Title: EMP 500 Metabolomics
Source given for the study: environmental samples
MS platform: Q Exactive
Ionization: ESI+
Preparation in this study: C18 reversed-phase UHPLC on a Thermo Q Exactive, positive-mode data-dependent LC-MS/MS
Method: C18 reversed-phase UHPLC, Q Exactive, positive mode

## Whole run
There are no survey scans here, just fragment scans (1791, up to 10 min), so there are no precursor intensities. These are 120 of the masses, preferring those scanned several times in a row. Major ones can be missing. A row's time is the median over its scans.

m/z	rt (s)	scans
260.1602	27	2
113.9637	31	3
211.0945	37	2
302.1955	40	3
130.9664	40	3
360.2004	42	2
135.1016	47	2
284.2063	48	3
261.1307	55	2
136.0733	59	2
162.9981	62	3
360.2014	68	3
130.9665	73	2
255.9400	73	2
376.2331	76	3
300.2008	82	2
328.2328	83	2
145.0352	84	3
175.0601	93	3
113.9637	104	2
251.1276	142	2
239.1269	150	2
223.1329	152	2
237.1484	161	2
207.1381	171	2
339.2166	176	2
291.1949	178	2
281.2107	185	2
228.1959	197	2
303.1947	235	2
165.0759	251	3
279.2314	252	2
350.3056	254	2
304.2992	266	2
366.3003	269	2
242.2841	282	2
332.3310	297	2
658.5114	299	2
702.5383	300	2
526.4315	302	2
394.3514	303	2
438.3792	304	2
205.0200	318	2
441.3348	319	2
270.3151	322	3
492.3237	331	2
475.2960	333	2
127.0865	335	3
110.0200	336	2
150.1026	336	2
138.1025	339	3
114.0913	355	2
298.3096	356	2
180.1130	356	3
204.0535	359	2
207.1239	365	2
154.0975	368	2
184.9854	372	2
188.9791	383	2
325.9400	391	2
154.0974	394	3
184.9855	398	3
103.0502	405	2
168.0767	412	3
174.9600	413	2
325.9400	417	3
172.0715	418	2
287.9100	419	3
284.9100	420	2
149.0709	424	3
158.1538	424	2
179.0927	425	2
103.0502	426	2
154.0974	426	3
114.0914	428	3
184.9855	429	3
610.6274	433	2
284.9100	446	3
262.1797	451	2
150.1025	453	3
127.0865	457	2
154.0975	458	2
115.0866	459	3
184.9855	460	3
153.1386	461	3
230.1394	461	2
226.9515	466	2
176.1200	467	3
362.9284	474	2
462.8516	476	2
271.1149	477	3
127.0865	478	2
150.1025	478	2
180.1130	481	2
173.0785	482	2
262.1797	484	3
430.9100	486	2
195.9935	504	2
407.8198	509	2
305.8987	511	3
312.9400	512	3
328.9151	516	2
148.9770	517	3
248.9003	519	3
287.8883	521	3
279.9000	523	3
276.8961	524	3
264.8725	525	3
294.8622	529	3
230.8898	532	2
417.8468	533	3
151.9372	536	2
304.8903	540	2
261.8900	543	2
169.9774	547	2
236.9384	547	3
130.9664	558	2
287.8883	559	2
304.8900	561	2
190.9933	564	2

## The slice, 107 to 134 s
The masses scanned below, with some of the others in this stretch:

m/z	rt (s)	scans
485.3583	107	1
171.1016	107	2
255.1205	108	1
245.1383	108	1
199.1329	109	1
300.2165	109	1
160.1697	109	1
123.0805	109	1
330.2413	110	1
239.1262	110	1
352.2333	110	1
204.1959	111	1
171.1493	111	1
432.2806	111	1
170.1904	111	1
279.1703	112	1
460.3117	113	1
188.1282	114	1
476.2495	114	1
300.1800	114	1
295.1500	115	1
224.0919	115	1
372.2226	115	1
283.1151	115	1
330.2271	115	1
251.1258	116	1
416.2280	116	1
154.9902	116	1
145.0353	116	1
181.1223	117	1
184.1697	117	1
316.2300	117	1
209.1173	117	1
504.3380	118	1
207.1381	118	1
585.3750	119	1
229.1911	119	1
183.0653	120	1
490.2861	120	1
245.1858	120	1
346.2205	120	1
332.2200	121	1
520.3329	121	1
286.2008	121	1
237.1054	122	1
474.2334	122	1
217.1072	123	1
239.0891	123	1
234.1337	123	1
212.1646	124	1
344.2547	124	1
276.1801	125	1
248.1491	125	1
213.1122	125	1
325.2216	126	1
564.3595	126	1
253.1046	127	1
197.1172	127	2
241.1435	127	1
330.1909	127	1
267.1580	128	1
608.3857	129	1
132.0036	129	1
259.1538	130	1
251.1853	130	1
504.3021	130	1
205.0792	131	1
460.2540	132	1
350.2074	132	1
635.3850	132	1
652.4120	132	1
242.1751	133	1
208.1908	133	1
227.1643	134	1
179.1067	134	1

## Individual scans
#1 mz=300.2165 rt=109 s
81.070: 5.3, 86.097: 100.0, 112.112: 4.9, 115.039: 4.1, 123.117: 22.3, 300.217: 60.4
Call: Assigned ions: 123.117 C9H15+, 86.097 C5H12N+. Composition C16H30NO4+; not identified further.

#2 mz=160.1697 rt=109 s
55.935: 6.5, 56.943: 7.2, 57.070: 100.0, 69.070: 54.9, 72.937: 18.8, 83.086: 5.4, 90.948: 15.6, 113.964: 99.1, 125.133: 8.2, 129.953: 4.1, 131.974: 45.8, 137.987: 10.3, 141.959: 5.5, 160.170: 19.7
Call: Assigned ions: 69.070 C5H9+, 57.070 C4H9+. Composition C9H22NO+; not identified further. Much of the strong signal is not assigned to this ion.

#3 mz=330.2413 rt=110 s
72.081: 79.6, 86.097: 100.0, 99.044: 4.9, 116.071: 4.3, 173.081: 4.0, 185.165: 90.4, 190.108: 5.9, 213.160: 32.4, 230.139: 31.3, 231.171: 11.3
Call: Small ions: 86.097 C5H12N+, 72.081 C4H10N+. Commonly read as 86.097 (leucine or isoleucine immonium), though other structures fit.

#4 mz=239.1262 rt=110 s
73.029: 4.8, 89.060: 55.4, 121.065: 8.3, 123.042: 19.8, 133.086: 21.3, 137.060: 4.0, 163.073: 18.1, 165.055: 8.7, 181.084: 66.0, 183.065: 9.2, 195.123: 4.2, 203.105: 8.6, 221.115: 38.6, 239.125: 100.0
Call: Mass differences fit H2O to 221.115, 2 H2O to 203.105, C4H8 to 183.065. Likely formula C11H20O4 ([M+Na]+, ion C11H20NaO4+).

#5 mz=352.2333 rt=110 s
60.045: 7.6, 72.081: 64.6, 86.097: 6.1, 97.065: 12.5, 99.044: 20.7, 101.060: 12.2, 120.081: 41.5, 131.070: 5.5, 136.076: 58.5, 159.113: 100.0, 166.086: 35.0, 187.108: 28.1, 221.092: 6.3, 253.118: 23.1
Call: Composition C16H34NO7+; not identified further. This scan alone may not settle the call.

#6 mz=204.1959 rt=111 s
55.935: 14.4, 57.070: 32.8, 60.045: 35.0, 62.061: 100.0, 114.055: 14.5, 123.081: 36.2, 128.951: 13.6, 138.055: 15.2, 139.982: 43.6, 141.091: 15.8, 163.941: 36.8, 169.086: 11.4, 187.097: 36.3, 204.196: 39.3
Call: Peaks explained: 62.061 C2H8NO+, 60.045 C2H6NO+, 57.070 C4H9+. Tentative composition C11H26NO2+.

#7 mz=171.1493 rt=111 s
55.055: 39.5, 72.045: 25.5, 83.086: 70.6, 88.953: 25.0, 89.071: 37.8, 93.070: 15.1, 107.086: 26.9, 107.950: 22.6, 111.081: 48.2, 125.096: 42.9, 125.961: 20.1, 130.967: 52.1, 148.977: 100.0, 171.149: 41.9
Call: Tentative composition C9H19N2O+.
Possible structures for C9H18N2O [M+H]+ (probability):
- 1-Cyclohexyl-3-ethylurea, CCNC(=O)NC1CCCCC1: 0.23
- not listed: 0.77

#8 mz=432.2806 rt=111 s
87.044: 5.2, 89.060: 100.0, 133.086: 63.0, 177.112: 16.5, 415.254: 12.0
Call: Mass differences fit NH3 to 415.254. Fragments: 133.086 C6H13O3+, 89.060 C4H9O2+. [M+NH4]+ of C18H38O10, probably Nonaethylene glycol, OCCOCCOCCOCCOCCOCCOCCOCCOCCO.
Possible structures for C18H38O10 [M+NH4]+ (probability):
- Nonaethylene glycol, OCCOCCOCCOCCOCCOCCOCCOCCOCCO: 0.88
- not listed: 0.12

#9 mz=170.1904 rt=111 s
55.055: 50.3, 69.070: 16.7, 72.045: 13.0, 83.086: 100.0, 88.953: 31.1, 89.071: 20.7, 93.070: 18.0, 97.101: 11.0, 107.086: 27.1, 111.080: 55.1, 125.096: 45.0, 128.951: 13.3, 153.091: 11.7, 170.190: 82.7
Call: Fragments: 83.086 C6H11+, 55.055 C4H7+. Composition C11H24N+; not identified further.

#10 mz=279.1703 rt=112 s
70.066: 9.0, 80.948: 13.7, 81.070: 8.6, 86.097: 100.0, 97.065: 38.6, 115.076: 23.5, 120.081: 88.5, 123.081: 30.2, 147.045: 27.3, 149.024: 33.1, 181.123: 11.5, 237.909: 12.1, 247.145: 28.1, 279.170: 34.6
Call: Mass differences fit CH4O to 247.145. Tentatively H-Leu-Phe-OH, CC(C)CC(N)C(=O)NC(Cc1ccccc1)C(=O)O or a related isomer (C15H22N2O3, [M+H]+).
Possible structures for C15H22N2O3 [M+H]+ (probability):
- H-Leu-Phe-OH, CC(C)CC(N)C(=O)NC(Cc1ccccc1)C(=O)O: 0.31
- H-Phe-Leu-OH, CC(C)CC(NC(=O)C(N)Cc1ccccc1)C(=O)O: 0.04
- H-Ile-Phe, CCC(C)C(N)C(=O)NC(Cc1ccccc1)C(=O)O: 0.03
- not listed: 0.62

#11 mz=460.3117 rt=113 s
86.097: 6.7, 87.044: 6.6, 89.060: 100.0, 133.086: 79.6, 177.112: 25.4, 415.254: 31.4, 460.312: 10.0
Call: Mass differences fit C2H7N to 415.254. Assigned product ions: 133.086 C6H13O3+, 89.060 C4H9O2+. Tentatively PEG-10EO, CCOCCOCCOCCOCCOCCOCCOCCOCCOCCO (C20H42O10, [M+NH4]+).
Possible structures for C20H42O10 [M+NH4]+ (probability):
- PEG-10EO, CCOCCOCCOCCOCCOCCOCCOCCOCCOCCO: 0.55
- not listed: 0.45

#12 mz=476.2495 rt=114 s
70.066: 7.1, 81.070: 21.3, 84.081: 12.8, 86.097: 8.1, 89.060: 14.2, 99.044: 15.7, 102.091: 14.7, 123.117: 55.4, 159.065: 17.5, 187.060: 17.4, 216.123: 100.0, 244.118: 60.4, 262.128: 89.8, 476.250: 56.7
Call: Tentative composition C22H38NO10+. The call may need more than this one scan.

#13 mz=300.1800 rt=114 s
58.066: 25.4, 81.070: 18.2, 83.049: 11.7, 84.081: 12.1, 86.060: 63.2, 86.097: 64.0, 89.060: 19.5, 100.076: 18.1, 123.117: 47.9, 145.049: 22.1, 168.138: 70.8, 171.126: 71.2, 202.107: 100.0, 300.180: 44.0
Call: Mass differences fit C5H8O4 to 168.138. Tentative composition C15H26NO5+. This scan alone may not settle the call.

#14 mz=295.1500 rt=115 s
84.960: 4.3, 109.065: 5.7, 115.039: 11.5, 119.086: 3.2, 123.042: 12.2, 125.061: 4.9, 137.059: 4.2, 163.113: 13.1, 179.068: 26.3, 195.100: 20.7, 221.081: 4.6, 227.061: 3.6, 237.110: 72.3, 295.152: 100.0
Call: Likely formula C14H24O5 ([M+Na]+, ion C14H24NaO5+).
Possible structures for C14H24O5 [M+Na]+ (probability):
- CC(CC1COC(C)(C)O1)C1OC(C)(C)OC1C=O: 0.10
- CC=CC1OC(C)(C)OC1C(O)C1COC(C)(C)O1: 0.05
- not listed: 0.85

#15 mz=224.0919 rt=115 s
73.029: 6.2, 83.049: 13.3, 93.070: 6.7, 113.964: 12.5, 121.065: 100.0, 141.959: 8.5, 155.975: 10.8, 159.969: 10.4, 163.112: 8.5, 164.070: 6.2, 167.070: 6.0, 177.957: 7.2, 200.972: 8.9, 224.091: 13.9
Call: Composition C11H14NO4+; not identified further.

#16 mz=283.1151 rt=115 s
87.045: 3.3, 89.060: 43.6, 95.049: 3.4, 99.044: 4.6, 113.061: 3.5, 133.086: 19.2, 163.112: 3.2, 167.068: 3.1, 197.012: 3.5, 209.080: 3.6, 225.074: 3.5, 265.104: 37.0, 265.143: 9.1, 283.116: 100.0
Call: Mass differences fit H2O to 265.104. Tentative composition C12H20NaO6+.

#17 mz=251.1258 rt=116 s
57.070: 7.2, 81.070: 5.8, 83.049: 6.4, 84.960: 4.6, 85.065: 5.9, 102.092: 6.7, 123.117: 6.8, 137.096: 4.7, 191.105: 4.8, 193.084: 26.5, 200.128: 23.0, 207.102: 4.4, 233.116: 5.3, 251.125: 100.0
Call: Mass differences fit H2O to 233.116, C2H4O2 to 191.105. Tentative composition C12H20NaO4+.

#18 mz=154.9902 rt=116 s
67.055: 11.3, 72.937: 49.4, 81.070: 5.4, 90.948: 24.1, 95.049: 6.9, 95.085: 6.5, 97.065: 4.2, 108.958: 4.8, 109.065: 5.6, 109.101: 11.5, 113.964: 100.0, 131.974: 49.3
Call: Reads as inorganic or metal-containing ion.

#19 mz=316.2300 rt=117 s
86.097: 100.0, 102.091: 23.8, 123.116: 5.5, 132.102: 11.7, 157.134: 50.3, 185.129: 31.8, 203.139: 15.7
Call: Small ions: 132.102 C6H14NO2+, 123.116 C9H15+, 102.091 C5H12NO+, 86.097 C5H12N+. Commonly read as 86.097 (leucine or isoleucine immonium), though other structures fit.

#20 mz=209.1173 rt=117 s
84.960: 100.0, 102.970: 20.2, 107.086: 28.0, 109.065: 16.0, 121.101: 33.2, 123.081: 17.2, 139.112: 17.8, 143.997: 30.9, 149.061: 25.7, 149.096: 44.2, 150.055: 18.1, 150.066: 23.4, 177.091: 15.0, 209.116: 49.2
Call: Mass differences fit CH4O to 177.091, C2H4O2 to 149.096. Assigned ions: 149.096 C10H13O+, 149.061 C9H9O2+, 139.112 C9H15O+, 123.081 C8H11O+, 121.101 C9H13+, 107.086 C8H11+. Composition C12H17O3+; not identified further.
Possible structures for C12H16O3 [M+H]+ (probability):
- C=C1CCCC2CCC(=O)C12C(=O)OC: 0.06
- CC=C1CCC2CCC(=O)C12C(=O)OC: 0.06
- not listed: 0.88

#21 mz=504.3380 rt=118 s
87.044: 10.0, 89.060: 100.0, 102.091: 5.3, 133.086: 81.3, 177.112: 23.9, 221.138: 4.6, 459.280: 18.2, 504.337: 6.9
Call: Mass differences fit C2H7N to 459.280. Tentatively CCOCCOCCOCCOCCOCCOCCOCCOCCOCCOCCO (C22H46O11, [M+NH4]+).
Possible structures for C22H46O11 [M+NH4]+ (probability):
- CCOCCOCCOCCOCCOCCOCCOCCOCCOCCOCCO: 0.64
- OCCOCCOCCOCCOCCCCOCCOCCOCCOCCOCCO: 0.03
- not listed: 0.33

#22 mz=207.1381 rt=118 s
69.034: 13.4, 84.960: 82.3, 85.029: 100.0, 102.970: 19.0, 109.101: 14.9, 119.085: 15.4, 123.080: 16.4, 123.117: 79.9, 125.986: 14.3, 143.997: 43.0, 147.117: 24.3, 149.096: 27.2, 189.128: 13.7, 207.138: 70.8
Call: Mass differences fit H2O to 189.128, C2H4O2 to 147.117. Likely formula C13H18O2 ([M+H]+, ion C13H19O2+).

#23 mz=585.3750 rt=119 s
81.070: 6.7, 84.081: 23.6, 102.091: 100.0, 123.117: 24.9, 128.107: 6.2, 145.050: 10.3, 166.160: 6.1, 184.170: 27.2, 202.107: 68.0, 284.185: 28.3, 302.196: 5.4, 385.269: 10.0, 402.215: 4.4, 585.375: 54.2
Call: Tentative composition C30H53N2O9+. This scan alone may not settle the call.

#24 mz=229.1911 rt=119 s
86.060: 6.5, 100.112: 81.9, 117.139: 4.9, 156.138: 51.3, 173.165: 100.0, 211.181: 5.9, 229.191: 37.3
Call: [M+H]+ of C12H24N2O2, probably N-[6-(propanoylamino)hexyl]propanamide, CCC(=O)NCCCCCCNC(=O)CC.
Possible structures for C12H24N2O2 [M+H]+ (probability):
- N-[6-(propanoylamino)hexyl]propanamide, CCC(=O)NCCCCCCNC(=O)CC: 0.74
- not listed: 0.26

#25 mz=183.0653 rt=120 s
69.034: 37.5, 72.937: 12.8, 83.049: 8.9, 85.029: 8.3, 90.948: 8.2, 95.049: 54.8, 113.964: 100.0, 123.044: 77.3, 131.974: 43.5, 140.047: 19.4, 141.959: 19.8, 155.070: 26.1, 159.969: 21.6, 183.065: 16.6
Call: Mass differences fit CO to 155.070, C2H4O2 to 123.044. Likely formula C9H10O4 ([M+H]+, ion C9H11O4+).
Possible structures for C9H10O4 [M+H]+ (probability):
- Syringaldehyde, COc1cc(C=O)cc(OC)c1O: 0.38
- not listed: 0.62

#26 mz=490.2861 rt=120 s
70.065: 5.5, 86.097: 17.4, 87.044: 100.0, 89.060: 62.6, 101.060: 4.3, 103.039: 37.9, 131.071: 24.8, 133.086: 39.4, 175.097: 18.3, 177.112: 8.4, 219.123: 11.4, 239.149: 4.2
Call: Likely formula C20H40O12 ([M+NH4]+, ion C20H44NO12+).

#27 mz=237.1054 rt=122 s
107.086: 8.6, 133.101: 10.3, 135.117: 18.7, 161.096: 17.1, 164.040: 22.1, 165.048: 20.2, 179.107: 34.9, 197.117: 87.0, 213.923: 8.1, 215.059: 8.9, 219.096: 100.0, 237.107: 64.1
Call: Mass differences fit H2O to 219.096. Small ions: 135.117 C10H15+, 133.101 C10H13+, 107.086 C8H11+.

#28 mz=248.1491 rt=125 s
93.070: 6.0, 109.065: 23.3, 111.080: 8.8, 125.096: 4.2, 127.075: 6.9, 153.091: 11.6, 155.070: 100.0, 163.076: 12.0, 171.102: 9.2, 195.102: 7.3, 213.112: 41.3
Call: Likely formula C11H18O5 ([M+NH4]+, ion C11H22NO5+).

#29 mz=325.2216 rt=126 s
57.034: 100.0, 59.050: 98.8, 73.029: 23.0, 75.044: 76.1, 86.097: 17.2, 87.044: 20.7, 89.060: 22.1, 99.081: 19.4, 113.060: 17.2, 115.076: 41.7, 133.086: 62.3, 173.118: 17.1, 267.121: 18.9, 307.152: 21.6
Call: Small ions: 133.086 C6H13O3+, 115.076 C6H11O2+, 75.044 C3H7O2+, 59.050 C3H7O+, 57.034 C3H5O+. Commonly read as 133.086 (polyethylene glycol unit), though other structures fit.

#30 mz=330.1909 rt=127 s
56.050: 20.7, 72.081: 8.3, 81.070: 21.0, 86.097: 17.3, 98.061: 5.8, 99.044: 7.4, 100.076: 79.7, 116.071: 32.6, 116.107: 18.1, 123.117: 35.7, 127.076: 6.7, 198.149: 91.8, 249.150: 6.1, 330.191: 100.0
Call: Assigned product ions: 198.149 C11H20NO2+, 123.117 C9H15+, 100.076 C5H10NO+. Composition C16H28NO6+; not identified further.

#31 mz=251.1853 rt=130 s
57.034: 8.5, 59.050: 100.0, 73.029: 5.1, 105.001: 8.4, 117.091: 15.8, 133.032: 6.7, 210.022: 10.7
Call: Likely formula C12H26O5 ([M+H]+, ion C12H27O5+).
Possible structures for C12H26O5 [M+H]+ (probability):
- Tetrapropylene glycol, CC(O)COC(C)COC(C)COC(C)CO: 0.48
- CC(O)COCC(C)OC(C)COCC(C)O: 0.05
- 1-[2-[2-(2-hydroxypropoxy)propoxy]propoxy]propan-2-ol, CC(O)COCC(C)OCC(C)OCC(C)O: 0.04
- CC(O)COC(C)COCC(C)OCC(C)O: 0.04
- not listed: 0.39

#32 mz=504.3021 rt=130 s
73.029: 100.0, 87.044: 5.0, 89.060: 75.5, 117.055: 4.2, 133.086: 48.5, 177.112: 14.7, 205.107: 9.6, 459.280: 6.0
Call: Fragments: 177.112 C8H17O4+, 133.086 C6H13O3+, 89.060 C4H9O2+, 73.029 C3H5O2+. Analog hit: undecaethylene glycol | OCCOCCOCCOCCOCCOCCOCCOCCOCCOCCOCCO | [M+NH4]+ | delta -16.0313 | -CH4. So [M+NH4]+ of C21H42O12. Treat the relationship as a lead only.

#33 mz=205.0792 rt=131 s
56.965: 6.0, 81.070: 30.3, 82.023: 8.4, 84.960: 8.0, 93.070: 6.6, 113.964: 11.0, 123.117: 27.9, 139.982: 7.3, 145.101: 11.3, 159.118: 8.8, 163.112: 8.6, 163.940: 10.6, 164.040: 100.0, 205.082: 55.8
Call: Small ions: 145.101 C11H13+, 93.070 C7H9+. Candidate ion formulas, none certain: C11H13N2S+, score 0.21.

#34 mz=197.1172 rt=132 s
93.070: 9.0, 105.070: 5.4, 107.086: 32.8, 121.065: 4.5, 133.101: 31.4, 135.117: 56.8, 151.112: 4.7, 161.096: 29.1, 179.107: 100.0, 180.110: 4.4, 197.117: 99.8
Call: Assigned ions: 179.107 C11H15O2+, 135.117 C10H15+, 133.101 C10H13+, 107.086 C8H11+. Loliolide, C11H16O3, [M+H]+, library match (level 2). SMILES CC1(C)CC(O)CC2(C)OC(=O)C=C12 Regioisomers cannot be ruled out by MS2.

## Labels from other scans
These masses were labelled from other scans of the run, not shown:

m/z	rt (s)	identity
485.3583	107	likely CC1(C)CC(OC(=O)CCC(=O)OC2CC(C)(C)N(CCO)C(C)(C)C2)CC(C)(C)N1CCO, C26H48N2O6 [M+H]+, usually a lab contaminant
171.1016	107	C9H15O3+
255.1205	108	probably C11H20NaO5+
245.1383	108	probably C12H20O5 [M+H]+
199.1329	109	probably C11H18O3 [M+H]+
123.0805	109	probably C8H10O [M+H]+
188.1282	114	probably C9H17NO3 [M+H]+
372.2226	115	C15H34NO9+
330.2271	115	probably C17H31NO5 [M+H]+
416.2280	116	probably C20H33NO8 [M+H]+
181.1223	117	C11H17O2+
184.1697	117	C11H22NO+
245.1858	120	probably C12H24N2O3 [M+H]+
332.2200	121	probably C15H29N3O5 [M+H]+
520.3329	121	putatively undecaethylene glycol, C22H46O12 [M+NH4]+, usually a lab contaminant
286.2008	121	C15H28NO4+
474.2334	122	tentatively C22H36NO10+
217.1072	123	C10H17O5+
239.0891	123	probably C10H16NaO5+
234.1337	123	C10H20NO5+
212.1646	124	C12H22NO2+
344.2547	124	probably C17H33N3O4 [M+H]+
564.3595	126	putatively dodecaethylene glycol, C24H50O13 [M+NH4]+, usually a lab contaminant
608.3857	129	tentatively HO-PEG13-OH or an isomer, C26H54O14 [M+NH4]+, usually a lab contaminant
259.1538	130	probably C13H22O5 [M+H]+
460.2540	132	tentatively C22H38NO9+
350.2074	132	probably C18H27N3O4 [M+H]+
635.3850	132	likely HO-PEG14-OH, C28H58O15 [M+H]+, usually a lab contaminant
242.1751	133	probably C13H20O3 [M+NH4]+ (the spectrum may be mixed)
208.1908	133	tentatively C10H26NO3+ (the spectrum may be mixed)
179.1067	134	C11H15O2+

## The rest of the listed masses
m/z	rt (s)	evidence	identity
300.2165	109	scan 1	C16H30NO4+
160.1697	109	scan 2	probably C9H22NO+ (the spectrum may be mixed)
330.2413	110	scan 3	unknown
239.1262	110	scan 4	probably C11H20O4 [M+Na]+
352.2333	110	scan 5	probably C16H34NO7+
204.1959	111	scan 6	tentatively C11H26NO2+
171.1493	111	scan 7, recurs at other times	tentatively C9H19N2O+ (perhaps background, or a peak's tail)
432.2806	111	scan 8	likely Nonaethylene glycol, C18H38O10 [M+NH4]+, usually a lab contaminant
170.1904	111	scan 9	probably C11H24N+
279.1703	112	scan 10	tentatively H-Leu-Phe-OH or an isomer, C15H22N2O3 [M+H]+
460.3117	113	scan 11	tentatively PEG-10EO, C20H42O10 [M+NH4]+, usually a lab contaminant
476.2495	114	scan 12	tentatively C22H38NO10+
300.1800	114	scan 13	tentatively C15H26NO5+
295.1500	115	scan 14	probably C14H24O5 [M+Na]+
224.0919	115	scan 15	C11H14NO4+
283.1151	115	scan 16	tentatively C12H20NaO6+
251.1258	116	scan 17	tentatively C12H20NaO4+
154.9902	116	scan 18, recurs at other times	probably an inorganic or metal-containing ion (perhaps background, or a peak's tail)
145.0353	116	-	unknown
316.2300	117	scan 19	unknown
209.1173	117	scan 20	C12H17O3+
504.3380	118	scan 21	tentatively CCOCCOCCOCCOCCOCCOCCOCCOCCOCCOCCO, C22H46O11 [M+NH4]+, usually a lab contaminant
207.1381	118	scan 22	probably C13H18O2 [M+H]+
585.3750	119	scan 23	tentatively C30H53N2O9+
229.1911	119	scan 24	likely N-[6-(propanoylamino)hexyl]propanamide, C12H24N2O2 [M+H]+
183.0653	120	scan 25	probably C9H10O4 [M+H]+
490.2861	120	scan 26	probably C20H40O12 [M+NH4]+
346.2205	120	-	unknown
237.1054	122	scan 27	unknown
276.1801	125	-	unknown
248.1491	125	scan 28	probably C11H18O5 [M+NH4]+
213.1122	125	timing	probably [M+H-H2O]+ of the molecule that gives 248.1491 (C11H18O5)
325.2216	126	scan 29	unknown
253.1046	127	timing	probably [M+Na]+ of the molecule that gives 248.1491 (C11H18O5)
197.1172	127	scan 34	putatively Loliolide, C11H16O3 [M+H]+
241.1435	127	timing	probably [M+H-H2O]+ of the molecule that gives 259.1538 (C13H22O5)
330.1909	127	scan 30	C16H28NO6+
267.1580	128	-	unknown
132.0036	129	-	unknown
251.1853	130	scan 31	probably C12H26O5 [M+H]+
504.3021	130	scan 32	probably C21H42O12 [M+NH4]+
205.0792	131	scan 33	unknown
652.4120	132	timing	probably [M+NH4]+ of the molecule that gives 635.3850 (likely HO-PEG14-OH), usually a lab contaminant
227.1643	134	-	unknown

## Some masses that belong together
- At 125 s, 3 masses probably come from one molecule, C11H18O5: 248.1491 [M+NH4]+, 253.1046 [M+Na]+ and 213.1122 [M+H-H2O]+.
- At 130 s, 2 masses probably come from one molecule, C13H22O5: 259.1538 [M+H]+ and 241.1435 [M+H-H2O]+.
- At 132 s, 2 masses probably come from one molecule, likely HO-PEG14-OH (C28H58O15), usually a lab contaminant: 635.3850 [M+H]+ and 652.4120 [M+NH4]+.